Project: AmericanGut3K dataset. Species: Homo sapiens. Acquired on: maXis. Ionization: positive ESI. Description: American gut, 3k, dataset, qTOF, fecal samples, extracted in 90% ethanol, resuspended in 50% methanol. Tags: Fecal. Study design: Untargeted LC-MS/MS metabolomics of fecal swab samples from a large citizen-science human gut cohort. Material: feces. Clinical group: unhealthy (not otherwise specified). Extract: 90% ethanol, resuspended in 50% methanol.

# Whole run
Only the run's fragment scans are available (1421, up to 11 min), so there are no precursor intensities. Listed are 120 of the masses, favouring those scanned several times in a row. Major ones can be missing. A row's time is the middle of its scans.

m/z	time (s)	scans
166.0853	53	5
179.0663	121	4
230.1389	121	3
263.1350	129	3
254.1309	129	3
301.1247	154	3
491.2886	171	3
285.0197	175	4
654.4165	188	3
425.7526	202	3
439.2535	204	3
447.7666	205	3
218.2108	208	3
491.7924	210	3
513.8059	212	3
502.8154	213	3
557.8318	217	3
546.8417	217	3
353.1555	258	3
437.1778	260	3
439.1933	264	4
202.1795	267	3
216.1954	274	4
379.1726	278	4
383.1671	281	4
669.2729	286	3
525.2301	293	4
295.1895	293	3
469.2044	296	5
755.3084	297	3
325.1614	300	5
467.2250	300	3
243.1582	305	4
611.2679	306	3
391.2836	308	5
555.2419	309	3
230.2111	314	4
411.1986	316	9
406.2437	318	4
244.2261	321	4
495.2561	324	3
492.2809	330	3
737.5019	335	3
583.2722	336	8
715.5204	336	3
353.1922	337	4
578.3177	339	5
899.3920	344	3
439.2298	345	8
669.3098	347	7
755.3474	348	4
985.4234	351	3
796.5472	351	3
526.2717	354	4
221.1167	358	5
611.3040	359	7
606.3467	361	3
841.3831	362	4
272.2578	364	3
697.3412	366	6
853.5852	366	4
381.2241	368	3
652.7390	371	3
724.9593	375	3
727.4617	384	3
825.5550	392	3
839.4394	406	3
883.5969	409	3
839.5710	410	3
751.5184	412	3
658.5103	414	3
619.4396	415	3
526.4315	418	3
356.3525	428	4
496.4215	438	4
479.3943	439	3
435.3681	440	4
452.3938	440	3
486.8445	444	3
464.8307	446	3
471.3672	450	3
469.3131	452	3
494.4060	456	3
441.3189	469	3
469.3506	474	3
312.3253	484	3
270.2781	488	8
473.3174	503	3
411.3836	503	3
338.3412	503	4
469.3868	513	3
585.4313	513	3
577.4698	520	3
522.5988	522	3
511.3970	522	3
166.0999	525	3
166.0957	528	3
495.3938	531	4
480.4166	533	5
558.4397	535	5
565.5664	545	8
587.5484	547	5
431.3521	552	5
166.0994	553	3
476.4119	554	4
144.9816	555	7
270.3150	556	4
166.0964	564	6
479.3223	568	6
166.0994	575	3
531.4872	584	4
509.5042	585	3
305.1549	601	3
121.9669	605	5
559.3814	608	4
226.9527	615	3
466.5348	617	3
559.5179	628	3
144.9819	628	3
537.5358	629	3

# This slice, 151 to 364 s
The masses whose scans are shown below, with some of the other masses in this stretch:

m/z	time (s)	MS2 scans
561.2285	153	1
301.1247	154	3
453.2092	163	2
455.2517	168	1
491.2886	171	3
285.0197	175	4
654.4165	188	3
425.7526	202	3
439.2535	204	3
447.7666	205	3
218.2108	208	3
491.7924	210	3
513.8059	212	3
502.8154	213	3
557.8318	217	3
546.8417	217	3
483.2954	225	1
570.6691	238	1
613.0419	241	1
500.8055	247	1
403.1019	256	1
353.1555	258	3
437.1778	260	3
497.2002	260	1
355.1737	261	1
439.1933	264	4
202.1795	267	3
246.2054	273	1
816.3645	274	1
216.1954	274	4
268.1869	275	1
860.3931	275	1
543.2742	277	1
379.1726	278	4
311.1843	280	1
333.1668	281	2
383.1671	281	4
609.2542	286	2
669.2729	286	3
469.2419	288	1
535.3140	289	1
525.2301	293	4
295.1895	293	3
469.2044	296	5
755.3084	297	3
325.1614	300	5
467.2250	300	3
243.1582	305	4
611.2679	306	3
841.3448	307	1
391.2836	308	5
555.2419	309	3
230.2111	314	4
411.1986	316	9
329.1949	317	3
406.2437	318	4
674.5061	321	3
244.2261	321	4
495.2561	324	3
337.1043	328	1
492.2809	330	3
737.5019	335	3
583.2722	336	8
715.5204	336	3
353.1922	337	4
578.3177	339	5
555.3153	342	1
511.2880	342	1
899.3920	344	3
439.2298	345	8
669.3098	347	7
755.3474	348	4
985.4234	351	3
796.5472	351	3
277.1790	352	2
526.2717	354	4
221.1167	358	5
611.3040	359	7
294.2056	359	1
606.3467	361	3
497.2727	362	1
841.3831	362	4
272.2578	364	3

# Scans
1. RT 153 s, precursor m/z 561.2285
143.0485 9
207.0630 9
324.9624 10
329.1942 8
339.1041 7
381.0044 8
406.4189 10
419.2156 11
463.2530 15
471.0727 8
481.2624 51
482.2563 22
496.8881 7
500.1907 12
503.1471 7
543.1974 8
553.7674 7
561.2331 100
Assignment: Mass differences fit HPO3 to 481.2624, H3PO4 to 463.2530.

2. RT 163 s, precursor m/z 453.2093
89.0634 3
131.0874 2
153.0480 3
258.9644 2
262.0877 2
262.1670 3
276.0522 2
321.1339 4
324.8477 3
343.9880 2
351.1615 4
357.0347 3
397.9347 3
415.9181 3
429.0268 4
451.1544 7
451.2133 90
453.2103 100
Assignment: Tentative composition C24H31F2O6+. This scan alone may not settle the call.

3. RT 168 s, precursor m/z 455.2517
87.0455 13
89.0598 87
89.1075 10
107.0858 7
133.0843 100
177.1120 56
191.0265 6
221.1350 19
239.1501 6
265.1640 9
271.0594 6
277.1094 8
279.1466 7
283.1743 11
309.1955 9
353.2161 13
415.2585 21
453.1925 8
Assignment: Tentative composition C20H39O11+. This scan alone may not settle the call. (p = 0.68).
Peak assignments: 89.0598 = C4H9O2+; 107.0858 = C8H11+; 265.1640 = C12H25O6+; 283.1743 = C12H27O7+; 353.2161 = C16H33O8+

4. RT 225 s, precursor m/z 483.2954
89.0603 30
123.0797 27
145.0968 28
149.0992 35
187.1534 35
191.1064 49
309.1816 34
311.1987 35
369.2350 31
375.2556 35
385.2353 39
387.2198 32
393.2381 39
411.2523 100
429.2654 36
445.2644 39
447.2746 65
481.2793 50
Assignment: Tentative composition C26H43O8+. This scan alone may not settle the call.

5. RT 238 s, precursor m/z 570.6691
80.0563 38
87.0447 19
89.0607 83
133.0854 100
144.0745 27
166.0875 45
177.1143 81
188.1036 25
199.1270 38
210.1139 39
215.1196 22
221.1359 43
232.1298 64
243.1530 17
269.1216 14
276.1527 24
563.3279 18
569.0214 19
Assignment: Low-mass fragments fit 87.0447 C4H7O2+.

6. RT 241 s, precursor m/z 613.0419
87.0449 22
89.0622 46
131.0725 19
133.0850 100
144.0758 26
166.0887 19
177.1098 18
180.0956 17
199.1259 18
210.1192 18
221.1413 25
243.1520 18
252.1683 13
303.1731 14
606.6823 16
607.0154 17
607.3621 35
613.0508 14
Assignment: Low-mass fragments fit 144.0758 C5H10N3O2+, 87.0449 C4H7O2+.

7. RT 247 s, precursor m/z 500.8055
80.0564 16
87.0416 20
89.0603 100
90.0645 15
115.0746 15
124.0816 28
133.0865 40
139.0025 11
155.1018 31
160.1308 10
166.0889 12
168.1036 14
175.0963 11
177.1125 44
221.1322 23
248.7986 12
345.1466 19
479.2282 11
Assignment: Low-mass fragments fit 133.0865 C6H13O3+, 89.0603 C4H9O2+.

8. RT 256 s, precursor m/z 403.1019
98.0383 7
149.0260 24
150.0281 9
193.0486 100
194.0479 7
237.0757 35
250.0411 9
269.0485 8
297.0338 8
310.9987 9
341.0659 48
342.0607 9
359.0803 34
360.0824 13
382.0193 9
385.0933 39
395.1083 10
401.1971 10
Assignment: C20H19O9+; most likely C20H18O9 as [M+H]+. No structure assigned. This scan alone may not settle the call. (p = 0.76).
Peak assignments: 193.0486 = C10H9O4+; 237.0757 = C12H13O5+; 341.0659 = C18H13O7+ loss of C2H6O2; 385.0933 = C20H17O8+ loss of H2O
Chance of each structure for C20H18O9 [M+H]+: O=C(O)c1ccc(C(=O)OCCOC(=O)c2ccc(C(=O)OCCO)cc2)cc1: 0.22; O=C(O)c1ccccc1C(=O)OCCOCCOC(=O)c1ccccc1C(=O)O: 0.19; O=C(O)c1ccccc1C(=O)OC(=O)c1ccccc1C(=O)OCCOCCO: 0.03; something else: 0.56

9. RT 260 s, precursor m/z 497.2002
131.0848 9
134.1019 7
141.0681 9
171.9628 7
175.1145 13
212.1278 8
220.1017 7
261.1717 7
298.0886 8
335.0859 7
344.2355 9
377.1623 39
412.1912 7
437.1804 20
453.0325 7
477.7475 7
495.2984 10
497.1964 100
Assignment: Mass differences fit C2H4O2 to 437.1804. Low-mass fragments fit 131.0848 C10H11+.

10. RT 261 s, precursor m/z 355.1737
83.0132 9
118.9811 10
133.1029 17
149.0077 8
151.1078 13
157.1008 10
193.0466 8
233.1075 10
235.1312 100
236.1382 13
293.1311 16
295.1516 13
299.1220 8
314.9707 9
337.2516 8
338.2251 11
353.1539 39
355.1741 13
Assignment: Mass differences fit C2H4O2 to 295.1516. Low-mass fragments fit 157.1008 C12H13+, 83.0132 C4H3O2+.

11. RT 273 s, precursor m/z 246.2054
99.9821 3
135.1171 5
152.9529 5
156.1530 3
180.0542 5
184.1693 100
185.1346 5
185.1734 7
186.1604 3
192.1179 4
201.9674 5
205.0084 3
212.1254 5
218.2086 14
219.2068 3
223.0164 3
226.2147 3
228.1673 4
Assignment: Tentative formulas, best first: C13H28NO3+ 0.09.

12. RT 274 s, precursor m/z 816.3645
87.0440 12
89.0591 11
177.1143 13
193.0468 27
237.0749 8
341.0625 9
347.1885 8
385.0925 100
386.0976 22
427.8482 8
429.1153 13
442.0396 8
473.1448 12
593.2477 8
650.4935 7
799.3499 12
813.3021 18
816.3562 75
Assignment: Low-mass fragments fit 89.0591 C4H9O2+, 87.0440 C4H7O2+.

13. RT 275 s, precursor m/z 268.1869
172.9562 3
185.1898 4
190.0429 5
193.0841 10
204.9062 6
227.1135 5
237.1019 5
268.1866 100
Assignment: Tentative composition C13H27NNaO3+. Another ion of the same compound would help confirm this.

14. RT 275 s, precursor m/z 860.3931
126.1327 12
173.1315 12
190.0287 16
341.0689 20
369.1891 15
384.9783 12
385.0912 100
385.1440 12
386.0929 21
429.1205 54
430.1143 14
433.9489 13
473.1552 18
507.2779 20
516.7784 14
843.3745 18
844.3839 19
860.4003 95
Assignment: Low-mass fragments fit 173.1315 C13H17+.

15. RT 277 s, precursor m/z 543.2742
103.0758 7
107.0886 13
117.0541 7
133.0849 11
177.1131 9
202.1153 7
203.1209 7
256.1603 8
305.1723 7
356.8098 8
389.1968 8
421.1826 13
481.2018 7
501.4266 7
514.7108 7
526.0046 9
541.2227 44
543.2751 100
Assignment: Low-mass fragments fit 117.0541 C5H9O3+, 103.0758 C5H11O2+.

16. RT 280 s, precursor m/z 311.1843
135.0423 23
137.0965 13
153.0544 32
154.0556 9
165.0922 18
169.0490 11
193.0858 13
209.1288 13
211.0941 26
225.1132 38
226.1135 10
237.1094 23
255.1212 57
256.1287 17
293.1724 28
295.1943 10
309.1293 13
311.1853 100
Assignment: Tentative composition C17H27O5+. This scan alone may not settle the call.

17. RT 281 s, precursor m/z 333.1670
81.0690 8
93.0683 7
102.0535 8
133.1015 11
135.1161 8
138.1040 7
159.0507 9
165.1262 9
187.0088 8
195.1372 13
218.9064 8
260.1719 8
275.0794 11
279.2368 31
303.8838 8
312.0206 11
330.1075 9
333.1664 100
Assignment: Tentative composition C17H26NaO5+. Another ion of the same compound would help confirm this.

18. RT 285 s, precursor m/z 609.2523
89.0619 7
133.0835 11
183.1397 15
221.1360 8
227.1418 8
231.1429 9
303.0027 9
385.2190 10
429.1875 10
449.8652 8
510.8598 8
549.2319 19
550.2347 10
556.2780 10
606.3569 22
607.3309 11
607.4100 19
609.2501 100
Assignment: Tentative composition C28H42NaO13+. This scan alone may not settle the call.

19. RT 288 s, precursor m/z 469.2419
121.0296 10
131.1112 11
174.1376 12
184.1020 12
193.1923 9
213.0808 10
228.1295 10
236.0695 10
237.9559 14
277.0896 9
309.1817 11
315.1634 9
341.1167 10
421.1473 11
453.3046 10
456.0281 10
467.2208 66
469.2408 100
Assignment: Not annotated.

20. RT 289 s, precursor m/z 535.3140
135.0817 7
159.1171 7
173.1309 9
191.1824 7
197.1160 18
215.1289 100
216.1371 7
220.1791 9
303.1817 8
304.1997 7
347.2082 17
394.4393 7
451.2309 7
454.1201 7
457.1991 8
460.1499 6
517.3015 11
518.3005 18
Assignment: Mass differences fit H2O to 517.3015. Low-mass fragments fit 159.1171 C12H15+.

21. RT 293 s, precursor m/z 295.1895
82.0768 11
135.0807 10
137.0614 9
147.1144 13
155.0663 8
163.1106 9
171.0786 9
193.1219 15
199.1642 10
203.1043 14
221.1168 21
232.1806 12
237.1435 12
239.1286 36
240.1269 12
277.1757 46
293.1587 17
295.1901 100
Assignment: Tentative composition C17H27O4+.

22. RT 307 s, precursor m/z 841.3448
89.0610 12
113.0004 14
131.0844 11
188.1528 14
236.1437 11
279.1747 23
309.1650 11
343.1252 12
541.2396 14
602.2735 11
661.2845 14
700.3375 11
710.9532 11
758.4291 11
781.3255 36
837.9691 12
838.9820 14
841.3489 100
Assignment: Mass differences fit C2H4O2 to 781.3255.

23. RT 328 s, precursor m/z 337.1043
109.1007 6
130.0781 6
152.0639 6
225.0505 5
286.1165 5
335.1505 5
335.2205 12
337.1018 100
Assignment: Tentative composition C18H18NaO5+.

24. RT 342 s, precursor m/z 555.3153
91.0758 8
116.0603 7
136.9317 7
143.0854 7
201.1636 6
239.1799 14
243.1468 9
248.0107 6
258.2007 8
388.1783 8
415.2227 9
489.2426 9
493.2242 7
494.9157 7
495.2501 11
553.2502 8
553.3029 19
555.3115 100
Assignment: Low-mass fragments fit 143.0854 C11H11+, 91.0758 C4H11O2+.

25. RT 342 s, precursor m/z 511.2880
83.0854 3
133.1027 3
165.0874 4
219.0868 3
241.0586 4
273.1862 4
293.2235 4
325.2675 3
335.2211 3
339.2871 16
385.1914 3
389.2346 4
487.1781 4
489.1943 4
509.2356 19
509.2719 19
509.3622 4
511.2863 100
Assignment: Low-mass fragments fit 83.0854 C6H11+.

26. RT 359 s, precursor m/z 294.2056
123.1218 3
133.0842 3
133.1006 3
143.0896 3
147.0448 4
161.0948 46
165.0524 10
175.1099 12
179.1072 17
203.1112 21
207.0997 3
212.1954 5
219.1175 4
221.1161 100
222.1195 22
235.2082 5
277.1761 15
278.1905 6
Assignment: Ion formula C17H28NO3+; adduct and structure open. This scan alone may not settle the call. (p = 0.98).
Peak assignments: 161.0948 = C11H13O+; 179.1072 = C11H15O2+; 221.1161 = C13H17O3+ loss of C4H11N

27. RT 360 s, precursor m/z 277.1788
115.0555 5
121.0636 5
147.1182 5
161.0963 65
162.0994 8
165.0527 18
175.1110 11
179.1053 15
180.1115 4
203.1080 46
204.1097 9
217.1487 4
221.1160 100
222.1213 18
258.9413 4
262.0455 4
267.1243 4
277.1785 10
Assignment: Tentative composition C17H25O3+. Another ion of the same compound would help confirm this. (p = 0.67).
Peak assignments: 121.0636 = C8H9O+; 161.0963 = C11H13O+; 175.1110 = C12H15O+; 179.1053 = C11H15O2+ loss of C6H10O; 221.1160 = C13H17O3+ loss of C4H8; 277.1785 = C17H25O3+ precursor

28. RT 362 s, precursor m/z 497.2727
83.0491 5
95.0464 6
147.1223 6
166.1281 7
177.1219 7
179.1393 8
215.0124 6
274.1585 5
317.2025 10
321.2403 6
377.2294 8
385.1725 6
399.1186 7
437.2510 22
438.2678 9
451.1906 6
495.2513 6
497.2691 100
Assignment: Mass differences fit C2H4O2 to 437.2510, C6H8O6 to 321.2403.

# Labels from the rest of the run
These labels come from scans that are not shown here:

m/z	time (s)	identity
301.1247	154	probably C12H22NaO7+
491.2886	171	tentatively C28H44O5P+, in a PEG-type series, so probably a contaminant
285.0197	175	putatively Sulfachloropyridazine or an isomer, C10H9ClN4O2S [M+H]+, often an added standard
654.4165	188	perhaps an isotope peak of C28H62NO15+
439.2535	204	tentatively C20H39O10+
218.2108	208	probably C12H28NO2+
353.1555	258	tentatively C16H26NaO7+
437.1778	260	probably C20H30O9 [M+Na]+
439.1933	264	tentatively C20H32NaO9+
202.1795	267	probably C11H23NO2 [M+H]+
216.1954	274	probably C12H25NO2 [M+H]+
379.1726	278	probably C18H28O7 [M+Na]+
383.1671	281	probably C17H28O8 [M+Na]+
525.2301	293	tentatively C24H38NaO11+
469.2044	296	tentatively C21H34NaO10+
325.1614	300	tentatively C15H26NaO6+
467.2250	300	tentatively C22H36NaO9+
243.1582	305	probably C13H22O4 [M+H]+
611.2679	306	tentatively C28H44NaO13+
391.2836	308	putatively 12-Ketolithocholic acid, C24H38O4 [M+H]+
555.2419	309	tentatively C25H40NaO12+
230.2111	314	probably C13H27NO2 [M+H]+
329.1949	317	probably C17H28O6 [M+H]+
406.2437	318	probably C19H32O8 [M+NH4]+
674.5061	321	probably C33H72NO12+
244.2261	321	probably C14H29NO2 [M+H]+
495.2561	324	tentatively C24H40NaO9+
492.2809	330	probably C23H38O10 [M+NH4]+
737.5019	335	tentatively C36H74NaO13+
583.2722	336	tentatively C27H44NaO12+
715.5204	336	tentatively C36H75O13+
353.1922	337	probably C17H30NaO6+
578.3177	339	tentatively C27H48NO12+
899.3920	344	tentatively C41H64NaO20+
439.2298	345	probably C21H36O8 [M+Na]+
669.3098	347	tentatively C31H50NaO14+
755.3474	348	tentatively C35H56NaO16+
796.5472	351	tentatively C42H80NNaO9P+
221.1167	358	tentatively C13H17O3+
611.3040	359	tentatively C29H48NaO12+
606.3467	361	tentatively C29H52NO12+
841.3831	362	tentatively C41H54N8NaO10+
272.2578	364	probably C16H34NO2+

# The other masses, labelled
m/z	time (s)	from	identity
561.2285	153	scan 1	unlabelled
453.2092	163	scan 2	tentatively C24H31F2O6+, in a PEG-type series, so probably a contaminant
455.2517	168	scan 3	tentatively C20H39O11+
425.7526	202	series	probably an ethoxylated polymer, in a series 44.026 Da apart in neutral mass
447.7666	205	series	probably an ethoxylated polymer, in a series 44.026 Da apart in neutral mass
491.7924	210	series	probably an ethoxylated polymer, in a series 44.026 Da apart in neutral mass
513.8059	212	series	probably an ethoxylated polymer, in a series 44.026 Da apart in neutral mass
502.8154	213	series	probably an ethoxylated polymer, in a series 44.026 Da apart in neutral mass
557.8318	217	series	probably an ethoxylated polymer, in a series 44.026 Da apart in neutral mass
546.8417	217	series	probably an ethoxylated polymer, in a series 44.026 Da apart in neutral mass
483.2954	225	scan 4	tentatively C26H43O8+
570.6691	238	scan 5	unlabelled
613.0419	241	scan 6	unlabelled
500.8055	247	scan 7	unlabelled
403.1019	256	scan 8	probably C20H18O9 [M+H]+
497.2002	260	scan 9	unlabelled
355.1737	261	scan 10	unlabelled
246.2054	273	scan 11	unlabelled
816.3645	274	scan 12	unlabelled
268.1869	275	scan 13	tentatively C13H27NNaO3+
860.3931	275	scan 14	unlabelled
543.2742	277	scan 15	unlabelled
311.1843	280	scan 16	tentatively C17H27O5+
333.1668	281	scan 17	tentatively C17H26NaO5+
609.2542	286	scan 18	tentatively C28H42NaO13+
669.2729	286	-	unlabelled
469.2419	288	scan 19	unlabelled
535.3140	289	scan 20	unlabelled
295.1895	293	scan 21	tentatively C17H27O4+
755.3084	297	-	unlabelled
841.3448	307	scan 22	unlabelled
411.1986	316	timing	probably [M+Na]+ of the molecule that gives 406.2437 (C19H32O8)
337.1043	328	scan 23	tentatively C18H18NaO5+
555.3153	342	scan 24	unlabelled
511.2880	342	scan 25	unlabelled
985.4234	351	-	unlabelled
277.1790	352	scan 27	tentatively C17H25O3+
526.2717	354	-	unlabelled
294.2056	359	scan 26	probably C17H28NO3+
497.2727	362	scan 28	unlabelled

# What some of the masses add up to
- At 318 s, 2 masses probably come from one molecule, C19H32O8: 406.2437 [M+NH4]+ and 411.1986 [M+Na]+.